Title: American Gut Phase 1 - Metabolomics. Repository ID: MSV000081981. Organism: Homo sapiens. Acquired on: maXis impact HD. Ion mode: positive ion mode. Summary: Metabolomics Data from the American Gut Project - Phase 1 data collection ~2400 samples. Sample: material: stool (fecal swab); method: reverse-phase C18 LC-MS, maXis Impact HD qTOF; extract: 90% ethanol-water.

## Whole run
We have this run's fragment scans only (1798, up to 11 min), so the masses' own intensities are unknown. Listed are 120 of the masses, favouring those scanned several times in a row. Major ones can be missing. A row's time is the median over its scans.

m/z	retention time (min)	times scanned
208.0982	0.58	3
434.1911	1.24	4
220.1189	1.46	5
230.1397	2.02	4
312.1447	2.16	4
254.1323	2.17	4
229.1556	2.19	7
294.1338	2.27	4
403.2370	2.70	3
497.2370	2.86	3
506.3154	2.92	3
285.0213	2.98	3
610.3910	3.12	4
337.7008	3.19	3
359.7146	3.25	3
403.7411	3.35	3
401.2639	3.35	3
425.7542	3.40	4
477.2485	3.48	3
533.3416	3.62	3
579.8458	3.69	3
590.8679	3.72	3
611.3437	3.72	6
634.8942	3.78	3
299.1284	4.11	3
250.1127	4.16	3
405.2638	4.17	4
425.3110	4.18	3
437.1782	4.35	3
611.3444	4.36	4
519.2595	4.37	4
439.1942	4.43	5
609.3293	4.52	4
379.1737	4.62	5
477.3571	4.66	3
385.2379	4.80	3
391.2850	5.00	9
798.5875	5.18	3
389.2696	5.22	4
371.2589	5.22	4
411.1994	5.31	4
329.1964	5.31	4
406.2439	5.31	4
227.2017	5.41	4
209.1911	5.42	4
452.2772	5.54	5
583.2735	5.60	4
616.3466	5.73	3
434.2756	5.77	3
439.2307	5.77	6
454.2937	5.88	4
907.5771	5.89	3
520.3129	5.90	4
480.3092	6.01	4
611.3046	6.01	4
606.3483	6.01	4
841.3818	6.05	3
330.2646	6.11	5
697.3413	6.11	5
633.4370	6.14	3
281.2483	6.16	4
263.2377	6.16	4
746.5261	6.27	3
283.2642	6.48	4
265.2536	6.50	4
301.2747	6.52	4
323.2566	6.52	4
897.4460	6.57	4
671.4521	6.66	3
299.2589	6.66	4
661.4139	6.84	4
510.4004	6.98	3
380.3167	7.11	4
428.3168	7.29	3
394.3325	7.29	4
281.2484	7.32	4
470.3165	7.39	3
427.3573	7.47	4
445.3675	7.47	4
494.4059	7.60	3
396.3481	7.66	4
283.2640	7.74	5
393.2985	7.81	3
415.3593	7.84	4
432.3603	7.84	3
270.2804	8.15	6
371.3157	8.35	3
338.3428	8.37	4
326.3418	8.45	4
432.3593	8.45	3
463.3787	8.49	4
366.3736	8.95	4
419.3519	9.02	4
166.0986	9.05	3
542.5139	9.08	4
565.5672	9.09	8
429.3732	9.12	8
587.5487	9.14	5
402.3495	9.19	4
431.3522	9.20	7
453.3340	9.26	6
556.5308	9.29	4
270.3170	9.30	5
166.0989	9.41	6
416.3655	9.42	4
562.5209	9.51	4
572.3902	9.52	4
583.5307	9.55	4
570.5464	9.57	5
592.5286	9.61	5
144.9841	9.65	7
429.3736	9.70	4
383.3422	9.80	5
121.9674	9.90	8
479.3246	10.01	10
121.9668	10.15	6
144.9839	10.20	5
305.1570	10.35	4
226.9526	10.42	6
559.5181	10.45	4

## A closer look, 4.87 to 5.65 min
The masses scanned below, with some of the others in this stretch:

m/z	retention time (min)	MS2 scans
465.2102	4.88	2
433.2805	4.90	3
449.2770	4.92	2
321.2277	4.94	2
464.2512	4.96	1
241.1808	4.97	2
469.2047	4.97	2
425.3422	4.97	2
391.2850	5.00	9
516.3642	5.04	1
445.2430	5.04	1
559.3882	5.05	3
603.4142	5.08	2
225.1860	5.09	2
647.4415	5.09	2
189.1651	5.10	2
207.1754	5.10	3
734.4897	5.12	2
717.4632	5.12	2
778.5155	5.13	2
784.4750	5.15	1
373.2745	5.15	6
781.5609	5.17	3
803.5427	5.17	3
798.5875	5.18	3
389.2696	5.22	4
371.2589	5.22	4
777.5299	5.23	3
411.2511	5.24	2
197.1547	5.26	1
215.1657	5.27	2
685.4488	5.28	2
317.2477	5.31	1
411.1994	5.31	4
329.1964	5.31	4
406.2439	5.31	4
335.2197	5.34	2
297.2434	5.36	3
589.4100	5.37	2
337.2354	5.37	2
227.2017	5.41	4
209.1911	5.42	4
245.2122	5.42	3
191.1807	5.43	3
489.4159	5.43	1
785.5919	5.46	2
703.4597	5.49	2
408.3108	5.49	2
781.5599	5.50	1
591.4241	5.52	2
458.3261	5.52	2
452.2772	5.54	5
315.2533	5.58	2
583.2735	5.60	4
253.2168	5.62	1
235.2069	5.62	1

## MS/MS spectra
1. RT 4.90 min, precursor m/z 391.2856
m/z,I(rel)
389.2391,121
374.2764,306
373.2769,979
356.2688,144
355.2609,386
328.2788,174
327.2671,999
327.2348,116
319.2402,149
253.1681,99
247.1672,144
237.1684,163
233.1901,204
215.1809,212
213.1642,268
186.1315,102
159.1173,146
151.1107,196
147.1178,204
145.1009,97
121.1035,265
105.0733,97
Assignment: Ion formula C24H39O4+; adduct and structure open.

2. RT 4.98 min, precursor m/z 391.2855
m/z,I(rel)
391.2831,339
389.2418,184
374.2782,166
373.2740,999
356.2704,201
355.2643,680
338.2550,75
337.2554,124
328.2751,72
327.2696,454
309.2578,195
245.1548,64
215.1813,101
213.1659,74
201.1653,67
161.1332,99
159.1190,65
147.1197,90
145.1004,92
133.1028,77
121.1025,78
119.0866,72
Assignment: [M+H]+ of C24H38O4; best candidate, uncertain: 12-Ketolithocholic acid, CC(CCC(=O)O)C1CCC2C3CCC4CC(O)CCC4(C)C3CC(=O)C12C.

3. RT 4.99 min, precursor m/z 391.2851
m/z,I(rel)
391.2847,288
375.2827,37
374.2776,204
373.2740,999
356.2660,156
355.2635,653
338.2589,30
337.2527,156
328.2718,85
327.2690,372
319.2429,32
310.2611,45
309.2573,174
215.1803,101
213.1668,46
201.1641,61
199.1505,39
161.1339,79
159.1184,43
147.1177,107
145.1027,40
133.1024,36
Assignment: Ion formula C24H39O4+; adduct and structure open. A better scan would help confirm this.

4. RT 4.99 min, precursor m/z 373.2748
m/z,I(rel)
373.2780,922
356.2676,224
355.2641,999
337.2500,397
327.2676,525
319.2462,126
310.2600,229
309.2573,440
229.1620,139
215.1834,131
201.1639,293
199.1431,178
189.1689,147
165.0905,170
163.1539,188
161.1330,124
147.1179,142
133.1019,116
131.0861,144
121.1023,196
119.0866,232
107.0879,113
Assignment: Ion formula C24H37O3+; adduct and structure open.

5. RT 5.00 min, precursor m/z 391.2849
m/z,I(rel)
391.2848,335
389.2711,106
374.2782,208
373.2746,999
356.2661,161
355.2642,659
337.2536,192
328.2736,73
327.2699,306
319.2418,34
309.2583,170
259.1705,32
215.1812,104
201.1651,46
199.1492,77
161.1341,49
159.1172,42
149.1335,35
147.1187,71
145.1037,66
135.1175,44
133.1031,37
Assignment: Ion formula C24H39O4+; adduct and structure open.

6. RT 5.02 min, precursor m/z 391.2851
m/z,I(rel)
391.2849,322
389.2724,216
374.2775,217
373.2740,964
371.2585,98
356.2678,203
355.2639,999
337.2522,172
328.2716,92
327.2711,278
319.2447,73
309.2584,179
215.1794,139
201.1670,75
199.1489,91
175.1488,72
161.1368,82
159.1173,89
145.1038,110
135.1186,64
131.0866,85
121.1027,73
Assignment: Ion formula C24H39O4+; adduct and structure open. A better scan would help confirm this.

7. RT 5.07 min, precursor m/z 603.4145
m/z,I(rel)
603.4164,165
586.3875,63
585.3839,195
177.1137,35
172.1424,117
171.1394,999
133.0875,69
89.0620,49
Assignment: Candidate ion formulas, none certain: C33H55N4O6+ 0.12.

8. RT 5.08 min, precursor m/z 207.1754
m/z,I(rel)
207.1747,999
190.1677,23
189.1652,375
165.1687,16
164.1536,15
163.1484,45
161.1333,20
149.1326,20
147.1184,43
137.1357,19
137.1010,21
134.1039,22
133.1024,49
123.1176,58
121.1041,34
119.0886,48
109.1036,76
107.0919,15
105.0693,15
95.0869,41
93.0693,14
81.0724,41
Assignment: Ion formula C14H23O+; adduct and structure open. A better scan would help confirm this. Confidence 0.97.

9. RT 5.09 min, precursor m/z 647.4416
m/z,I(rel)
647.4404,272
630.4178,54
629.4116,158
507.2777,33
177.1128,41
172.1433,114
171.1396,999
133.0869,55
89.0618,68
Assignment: Candidate ion formulas, none certain: C40H59N2O5+ 0.14. Low-mass fragments fit 171.1396 C10H19O2+.

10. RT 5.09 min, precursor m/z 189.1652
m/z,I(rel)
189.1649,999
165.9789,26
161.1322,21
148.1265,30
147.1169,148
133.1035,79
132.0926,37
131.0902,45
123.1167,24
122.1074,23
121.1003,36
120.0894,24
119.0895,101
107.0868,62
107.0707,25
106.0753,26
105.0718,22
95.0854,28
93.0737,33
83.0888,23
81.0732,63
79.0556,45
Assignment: Ion formula C14H21+; adduct and structure open. A better scan would help confirm this.

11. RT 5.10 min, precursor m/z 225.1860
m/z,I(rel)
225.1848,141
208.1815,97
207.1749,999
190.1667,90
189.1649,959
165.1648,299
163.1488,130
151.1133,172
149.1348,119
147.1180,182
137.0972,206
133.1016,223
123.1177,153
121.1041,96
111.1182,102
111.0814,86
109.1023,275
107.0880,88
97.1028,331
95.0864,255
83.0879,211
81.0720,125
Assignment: Ion C14H25O2+, likely [M+H]+ of C14H24O2; structure open. Confidence 0.81.

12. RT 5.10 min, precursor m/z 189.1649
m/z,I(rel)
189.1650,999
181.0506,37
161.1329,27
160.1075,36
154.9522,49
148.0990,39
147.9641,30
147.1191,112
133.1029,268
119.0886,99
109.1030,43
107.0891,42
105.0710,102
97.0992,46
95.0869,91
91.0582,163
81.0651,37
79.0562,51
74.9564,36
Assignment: Appears at about the same time as scan 11, and the two masses fit one molecule, C14H24O2, as [M+H]+ there and [M+H-2H2O]+ here. That would make the ion C14H21+.

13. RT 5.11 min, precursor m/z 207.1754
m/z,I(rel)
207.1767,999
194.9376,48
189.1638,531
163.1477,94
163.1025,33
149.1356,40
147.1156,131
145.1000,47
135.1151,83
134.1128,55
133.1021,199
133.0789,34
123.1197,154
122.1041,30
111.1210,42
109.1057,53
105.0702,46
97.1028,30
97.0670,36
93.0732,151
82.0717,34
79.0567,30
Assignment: Elutes with scan 11, and the two masses fit one molecule, C14H24O2, as [M+H]+ there and [M+H-H2O]+ here. That would make the ion C14H23O+.

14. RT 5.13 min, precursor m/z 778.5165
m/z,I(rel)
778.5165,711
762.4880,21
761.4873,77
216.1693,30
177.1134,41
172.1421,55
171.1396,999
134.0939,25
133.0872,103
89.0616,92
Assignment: Low-mass fragments fit 171.1396 C10H19O2+.

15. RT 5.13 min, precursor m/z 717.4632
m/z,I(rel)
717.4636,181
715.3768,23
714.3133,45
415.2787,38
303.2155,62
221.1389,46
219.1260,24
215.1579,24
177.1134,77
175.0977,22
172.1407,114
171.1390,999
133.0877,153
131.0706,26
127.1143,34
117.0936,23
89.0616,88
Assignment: Best ion formula, uncertain: C34H69O15+. A better scan would help confirm this. Confidence 0.81.
Chance of each structure for C34H68O15 [M+H]+: CCCCC(CC)C(=O)OCCOCCOCCOCCOCCOCCOCCOCCOCCOCCOCCOCCOCCO, p=10%; CCCCCCCC(=O)OCCOCCOCCOCCOCCOCCOCCOCCOCCOCCOCCOCCOCCO, p=9%; not listed, p=81%

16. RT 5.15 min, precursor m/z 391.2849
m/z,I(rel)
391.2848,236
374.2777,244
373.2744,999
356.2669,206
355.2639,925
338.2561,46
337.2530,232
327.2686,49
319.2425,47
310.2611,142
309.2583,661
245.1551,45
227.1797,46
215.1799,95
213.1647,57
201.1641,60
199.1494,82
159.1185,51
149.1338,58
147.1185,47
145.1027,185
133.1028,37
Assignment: Ion formula C24H39O4+; adduct and structure open. A better scan would help confirm this.

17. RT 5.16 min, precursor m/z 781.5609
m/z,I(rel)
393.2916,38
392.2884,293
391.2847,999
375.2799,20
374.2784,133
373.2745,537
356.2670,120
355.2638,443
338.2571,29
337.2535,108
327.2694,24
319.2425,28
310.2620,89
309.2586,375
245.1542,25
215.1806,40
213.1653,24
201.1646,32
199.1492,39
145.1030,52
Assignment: Ion formula C48H77O8+; adduct and structure open. A better scan would help confirm this.

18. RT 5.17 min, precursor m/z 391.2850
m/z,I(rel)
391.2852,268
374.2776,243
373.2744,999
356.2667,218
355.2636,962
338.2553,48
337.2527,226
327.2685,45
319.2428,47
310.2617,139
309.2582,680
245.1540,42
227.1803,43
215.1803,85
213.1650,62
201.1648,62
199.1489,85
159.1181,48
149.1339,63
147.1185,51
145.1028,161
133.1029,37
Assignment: Ion formula C24H39O4+; adduct and structure open. A better scan would help confirm this.

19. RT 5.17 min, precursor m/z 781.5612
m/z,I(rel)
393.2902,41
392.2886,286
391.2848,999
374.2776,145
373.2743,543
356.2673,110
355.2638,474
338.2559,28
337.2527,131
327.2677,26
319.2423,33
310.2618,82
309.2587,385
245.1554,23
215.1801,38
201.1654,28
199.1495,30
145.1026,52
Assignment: Ion formula C48H77O8+; adduct and structure open. A better scan would help confirm this.

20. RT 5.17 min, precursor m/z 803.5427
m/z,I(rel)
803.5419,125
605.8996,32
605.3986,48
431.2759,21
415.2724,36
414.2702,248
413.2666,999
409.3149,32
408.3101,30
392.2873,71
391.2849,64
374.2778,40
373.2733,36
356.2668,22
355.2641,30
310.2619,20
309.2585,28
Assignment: Ion formula C48H76NaO8+; adduct and structure open. A better scan would help confirm this.

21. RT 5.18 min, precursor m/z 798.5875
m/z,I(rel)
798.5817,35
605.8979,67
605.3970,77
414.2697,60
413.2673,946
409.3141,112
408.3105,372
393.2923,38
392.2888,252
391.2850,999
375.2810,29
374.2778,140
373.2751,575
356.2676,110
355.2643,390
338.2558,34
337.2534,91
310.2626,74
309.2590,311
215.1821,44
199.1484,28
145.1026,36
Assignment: Best ion formula, uncertain: C48H80NO8+. Another ion of the same compound would help confirm this.

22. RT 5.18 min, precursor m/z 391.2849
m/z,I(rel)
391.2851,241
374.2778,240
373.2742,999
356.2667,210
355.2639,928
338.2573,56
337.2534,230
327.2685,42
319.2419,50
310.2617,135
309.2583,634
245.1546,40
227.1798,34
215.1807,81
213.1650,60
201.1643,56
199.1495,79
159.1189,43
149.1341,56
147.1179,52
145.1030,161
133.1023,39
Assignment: Ion formula C24H39O4+; adduct and structure open. A better scan would help confirm this.

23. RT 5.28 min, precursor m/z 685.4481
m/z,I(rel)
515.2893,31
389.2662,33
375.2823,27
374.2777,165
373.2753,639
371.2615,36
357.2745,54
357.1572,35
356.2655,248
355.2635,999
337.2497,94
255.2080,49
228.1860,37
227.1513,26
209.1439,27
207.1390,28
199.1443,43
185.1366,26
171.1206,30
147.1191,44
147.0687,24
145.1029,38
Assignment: Best ion formula, uncertain: C44H61O6+. A better scan would help confirm this.

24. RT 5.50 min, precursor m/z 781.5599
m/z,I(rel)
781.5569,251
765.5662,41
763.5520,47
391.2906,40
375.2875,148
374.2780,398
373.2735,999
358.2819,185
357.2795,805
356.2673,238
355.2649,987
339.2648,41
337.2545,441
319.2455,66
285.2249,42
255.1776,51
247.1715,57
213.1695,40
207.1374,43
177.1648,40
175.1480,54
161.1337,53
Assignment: Ion formula C48H77O8+; adduct and structure open. A better scan would help confirm this.

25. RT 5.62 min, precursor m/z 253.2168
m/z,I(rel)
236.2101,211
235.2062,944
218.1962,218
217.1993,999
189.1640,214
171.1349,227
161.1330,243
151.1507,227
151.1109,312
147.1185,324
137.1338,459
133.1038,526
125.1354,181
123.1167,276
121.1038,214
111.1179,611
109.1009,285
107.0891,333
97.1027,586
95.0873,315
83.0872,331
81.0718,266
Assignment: Ion formula C16H29O2+; adduct and structure open. A better scan would help confirm this.

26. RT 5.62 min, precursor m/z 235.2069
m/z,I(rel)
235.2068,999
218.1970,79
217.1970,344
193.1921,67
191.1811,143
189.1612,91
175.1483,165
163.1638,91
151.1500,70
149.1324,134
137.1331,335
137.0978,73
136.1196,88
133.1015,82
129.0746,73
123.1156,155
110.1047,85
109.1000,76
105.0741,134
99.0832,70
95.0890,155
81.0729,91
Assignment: Ion formula C16H27O+; adduct and structure open.

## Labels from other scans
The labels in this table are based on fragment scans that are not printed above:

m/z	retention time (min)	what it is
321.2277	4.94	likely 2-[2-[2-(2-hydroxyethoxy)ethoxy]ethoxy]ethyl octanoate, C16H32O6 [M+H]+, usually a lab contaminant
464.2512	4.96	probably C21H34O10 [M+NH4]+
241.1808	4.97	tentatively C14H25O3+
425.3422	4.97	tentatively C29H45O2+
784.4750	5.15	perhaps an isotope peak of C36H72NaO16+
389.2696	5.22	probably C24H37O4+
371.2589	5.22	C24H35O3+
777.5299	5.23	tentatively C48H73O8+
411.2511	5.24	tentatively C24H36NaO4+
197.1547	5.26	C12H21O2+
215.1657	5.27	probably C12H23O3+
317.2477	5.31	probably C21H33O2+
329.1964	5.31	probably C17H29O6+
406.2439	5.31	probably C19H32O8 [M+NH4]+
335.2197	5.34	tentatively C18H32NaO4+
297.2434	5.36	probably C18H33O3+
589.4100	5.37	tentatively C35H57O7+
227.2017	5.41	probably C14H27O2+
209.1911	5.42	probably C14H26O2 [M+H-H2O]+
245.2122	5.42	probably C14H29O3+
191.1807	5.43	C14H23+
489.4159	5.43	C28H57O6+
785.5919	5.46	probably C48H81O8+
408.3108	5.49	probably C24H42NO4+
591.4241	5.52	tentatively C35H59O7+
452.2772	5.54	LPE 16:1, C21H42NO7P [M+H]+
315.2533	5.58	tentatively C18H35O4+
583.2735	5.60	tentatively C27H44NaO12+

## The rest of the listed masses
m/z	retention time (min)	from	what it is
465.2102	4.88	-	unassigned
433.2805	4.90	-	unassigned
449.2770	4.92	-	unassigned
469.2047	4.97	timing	probably [M+Na]+ of the molecule that gives 464.2512 (C21H34O10)
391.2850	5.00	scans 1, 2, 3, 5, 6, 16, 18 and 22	tentatively 12-Ketolithocholic acid, C24H38O4 [M+H]+
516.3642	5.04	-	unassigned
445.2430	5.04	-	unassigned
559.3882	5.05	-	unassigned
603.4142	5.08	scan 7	unassigned
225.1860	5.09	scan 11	probably C14H24O2 [M+H]+
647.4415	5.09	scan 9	unassigned
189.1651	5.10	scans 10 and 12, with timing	probably [M+H-2H2O]+ of the molecule that gives 225.1860 (C14H24O2)
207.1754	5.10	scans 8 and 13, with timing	probably [M+H-H2O]+ of the molecule that gives 225.1860 (C14H24O2)
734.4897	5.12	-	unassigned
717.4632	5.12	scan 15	tentatively C34H69O15+
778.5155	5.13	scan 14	unassigned
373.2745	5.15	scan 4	probably C24H37O3+
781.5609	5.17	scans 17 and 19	probably C48H77O8+
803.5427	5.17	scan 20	probably C48H76NaO8+
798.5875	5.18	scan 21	tentatively C48H80NO8+
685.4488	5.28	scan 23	tentatively C44H61O6+
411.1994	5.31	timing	probably [M+Na]+ of the molecule that gives 406.2439 (C19H32O8)
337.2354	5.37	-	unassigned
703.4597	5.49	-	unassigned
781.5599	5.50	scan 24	probably C48H77O8+
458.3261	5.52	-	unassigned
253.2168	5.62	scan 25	probably C16H29O2+
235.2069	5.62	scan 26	probably C16H27O+

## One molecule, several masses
- At 4.96 min, 2 masses probably come from one molecule, C21H34O10: 464.2512 [M+NH4]+ and 469.2047 [M+Na]+.
- At 5.09 min, 3 masses probably come from one molecule, C14H24O2: 225.1860 [M+H]+, 207.1754 [M+H-H2O]+ and 189.1651 [M+H-2H2O]+.
- At 5.31 min, 2 masses probably come from one molecule, C19H32O8: 406.2439 [M+NH4]+ and 411.1994 [M+Na]+.